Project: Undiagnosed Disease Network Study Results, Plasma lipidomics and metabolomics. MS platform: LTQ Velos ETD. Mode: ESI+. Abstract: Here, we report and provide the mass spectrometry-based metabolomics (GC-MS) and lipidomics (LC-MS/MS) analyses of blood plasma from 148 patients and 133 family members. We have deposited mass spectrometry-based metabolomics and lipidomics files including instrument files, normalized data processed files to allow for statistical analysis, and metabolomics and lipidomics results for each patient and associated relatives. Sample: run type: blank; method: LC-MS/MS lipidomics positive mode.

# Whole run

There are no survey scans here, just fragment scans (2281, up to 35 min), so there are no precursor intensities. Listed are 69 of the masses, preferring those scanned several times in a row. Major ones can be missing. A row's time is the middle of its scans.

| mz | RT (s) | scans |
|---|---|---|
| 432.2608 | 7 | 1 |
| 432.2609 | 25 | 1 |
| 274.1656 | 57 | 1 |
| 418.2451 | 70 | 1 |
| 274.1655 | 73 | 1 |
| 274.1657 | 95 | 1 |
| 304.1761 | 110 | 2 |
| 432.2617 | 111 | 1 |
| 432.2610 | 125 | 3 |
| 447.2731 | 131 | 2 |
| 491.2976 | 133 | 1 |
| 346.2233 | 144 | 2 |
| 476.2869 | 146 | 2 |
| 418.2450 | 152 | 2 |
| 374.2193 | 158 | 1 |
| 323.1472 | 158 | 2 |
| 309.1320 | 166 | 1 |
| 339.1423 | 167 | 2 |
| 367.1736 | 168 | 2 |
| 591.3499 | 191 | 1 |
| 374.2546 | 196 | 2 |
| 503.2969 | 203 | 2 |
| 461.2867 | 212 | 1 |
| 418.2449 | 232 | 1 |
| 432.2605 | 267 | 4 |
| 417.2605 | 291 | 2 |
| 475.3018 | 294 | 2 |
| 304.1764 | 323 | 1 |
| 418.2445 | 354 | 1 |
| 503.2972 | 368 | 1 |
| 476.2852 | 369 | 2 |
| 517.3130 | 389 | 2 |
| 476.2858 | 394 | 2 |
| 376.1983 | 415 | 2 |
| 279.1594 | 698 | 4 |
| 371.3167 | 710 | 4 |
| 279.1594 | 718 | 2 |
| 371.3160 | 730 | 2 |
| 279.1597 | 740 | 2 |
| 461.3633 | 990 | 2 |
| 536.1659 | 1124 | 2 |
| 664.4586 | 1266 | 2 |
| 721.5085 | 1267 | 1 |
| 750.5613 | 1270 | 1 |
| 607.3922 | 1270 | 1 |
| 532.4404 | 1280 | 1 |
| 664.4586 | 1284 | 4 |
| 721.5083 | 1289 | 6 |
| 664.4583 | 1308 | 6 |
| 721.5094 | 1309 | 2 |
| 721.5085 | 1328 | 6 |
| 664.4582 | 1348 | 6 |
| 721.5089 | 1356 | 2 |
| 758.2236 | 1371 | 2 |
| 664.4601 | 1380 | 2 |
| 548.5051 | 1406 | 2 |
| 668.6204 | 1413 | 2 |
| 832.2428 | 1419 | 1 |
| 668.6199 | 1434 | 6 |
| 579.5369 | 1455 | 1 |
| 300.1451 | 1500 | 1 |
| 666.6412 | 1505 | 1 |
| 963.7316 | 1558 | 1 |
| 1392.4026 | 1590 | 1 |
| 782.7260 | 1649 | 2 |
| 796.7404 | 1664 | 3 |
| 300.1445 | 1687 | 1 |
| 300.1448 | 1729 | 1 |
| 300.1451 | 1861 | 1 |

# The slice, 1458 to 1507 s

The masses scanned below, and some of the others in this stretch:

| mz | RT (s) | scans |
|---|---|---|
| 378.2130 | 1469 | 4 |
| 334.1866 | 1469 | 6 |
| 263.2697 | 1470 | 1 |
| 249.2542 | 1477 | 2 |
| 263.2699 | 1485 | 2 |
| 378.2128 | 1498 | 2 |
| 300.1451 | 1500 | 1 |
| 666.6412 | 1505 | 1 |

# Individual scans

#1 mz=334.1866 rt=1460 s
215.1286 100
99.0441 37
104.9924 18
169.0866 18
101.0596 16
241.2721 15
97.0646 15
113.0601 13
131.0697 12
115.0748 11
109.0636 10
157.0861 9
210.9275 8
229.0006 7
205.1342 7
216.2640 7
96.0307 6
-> Best ion formula, uncertain: C15H28NO7+. The call may need more than this one scan.
Peaks:
- m/z 215.1286 C11H19O4+
- m/z 169.0866 C9H13O3+
- m/z 157.0861 C8H13O3+
- m/z 131.0697 C6H11O3+
- m/z 115.0748 C6H11O2+
- m/z 113.0601 C6H9O2+
- m/z 101.0596 C5H9O2+
- m/z 99.0441 C5H7O2+
- m/z 97.0646 C6H9O+

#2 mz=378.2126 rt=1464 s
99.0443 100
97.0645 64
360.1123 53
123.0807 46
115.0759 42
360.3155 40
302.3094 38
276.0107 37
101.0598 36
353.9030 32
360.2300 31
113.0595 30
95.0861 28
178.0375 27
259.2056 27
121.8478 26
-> Best ion formula, uncertain: C17H32NO8+. This scan alone may not settle the call.
Peaks:
- m/z 123.0807 C8H11O+
- m/z 115.0759 C6H11O2+
- m/z 113.0595 C6H9O2+
- m/z 101.0598 C5H9O2+
- m/z 99.0443 C5H7O2+
- m/z 97.0645 C6H9O+
- m/z 95.0861 C7H11+

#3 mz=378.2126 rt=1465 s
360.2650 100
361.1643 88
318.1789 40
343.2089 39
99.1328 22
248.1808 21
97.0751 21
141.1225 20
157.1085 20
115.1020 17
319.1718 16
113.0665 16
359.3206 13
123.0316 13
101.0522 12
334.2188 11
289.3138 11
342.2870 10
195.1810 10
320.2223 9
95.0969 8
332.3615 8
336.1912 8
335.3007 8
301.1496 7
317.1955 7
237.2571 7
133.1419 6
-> Best ion formula, uncertain: C17H32NO8+. This scan alone may not settle the call.

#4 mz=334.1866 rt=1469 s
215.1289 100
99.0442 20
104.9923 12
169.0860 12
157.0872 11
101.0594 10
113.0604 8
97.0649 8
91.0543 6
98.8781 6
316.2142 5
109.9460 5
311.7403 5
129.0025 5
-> Ranked ion formulas (unconfirmed): C15H28NO7+ 0.66. Assuming C15H28NO7+: fragments: 215.1289 C11H19O4+, 169.0860 C9H13O3+, 157.0872 C8H13O3+, 113.0604 C6H9O2+, 101.0594 C5H9O2+, 99.0442 C5H7O2+, 97.0649 C6H9O+, 91.0543 C7H7+.

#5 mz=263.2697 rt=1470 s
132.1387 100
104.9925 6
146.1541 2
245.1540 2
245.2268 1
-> Best ion formula, uncertain: C14H35N2O2+.
Peaks:
- m/z 132.1387 C7H18NO+

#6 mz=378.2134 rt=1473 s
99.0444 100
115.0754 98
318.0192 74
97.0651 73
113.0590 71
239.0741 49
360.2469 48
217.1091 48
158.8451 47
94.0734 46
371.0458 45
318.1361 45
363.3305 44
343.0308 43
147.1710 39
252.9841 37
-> Best ion formula, uncertain: C17H32NO8+.

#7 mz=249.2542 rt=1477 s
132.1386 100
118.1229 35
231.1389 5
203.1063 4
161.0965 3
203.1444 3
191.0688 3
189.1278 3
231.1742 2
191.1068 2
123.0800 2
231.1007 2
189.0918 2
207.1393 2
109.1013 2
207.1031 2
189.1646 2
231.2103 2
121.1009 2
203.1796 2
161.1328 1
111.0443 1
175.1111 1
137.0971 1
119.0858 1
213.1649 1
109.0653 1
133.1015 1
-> Fragments with one fitting formula: 132.1386 C7H18NO+, 118.1229 C6H16NO+.

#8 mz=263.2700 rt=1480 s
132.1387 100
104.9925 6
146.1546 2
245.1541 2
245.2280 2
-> Best ion formula, uncertain: C14H35N2O2+.
Peaks:
- m/z 132.1387 C7H18NO+

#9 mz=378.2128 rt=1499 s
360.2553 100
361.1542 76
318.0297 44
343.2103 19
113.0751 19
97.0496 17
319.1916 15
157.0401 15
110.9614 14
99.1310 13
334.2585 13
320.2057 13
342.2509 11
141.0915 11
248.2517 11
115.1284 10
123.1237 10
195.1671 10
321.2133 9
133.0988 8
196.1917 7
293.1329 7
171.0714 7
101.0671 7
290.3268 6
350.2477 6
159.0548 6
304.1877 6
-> Best ion formula, uncertain: C17H32NO8+. This scan alone may not settle the call.

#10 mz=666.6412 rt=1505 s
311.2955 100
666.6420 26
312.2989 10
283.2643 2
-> Best ion formula, uncertain: C42H84NO4+.
Peaks:
- m/z 666.6420 C42H84NO4+ (precursor)
- m/z 311.2955 C20H39O2+

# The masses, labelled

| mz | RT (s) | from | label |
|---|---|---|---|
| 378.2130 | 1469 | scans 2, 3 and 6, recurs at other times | tentatively C17H32NO8+ (perhaps background, or a peak's tail) |
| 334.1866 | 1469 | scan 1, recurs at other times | tentatively C15H28NO7+ (perhaps background, or a peak's tail) |
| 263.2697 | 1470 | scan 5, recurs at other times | tentatively C14H35N2O2+ (perhaps background, or a peak's tail) |
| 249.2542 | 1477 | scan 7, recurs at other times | unassigned (perhaps background, or a peak's tail) |
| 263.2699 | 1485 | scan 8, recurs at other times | tentatively C14H35N2O2+ (perhaps background, or a peak's tail) |
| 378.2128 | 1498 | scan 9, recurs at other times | tentatively C17H32NO8+ (perhaps background, or a peak's tail) |
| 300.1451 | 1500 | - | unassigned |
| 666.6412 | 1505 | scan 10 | tentatively C42H84NO4+ |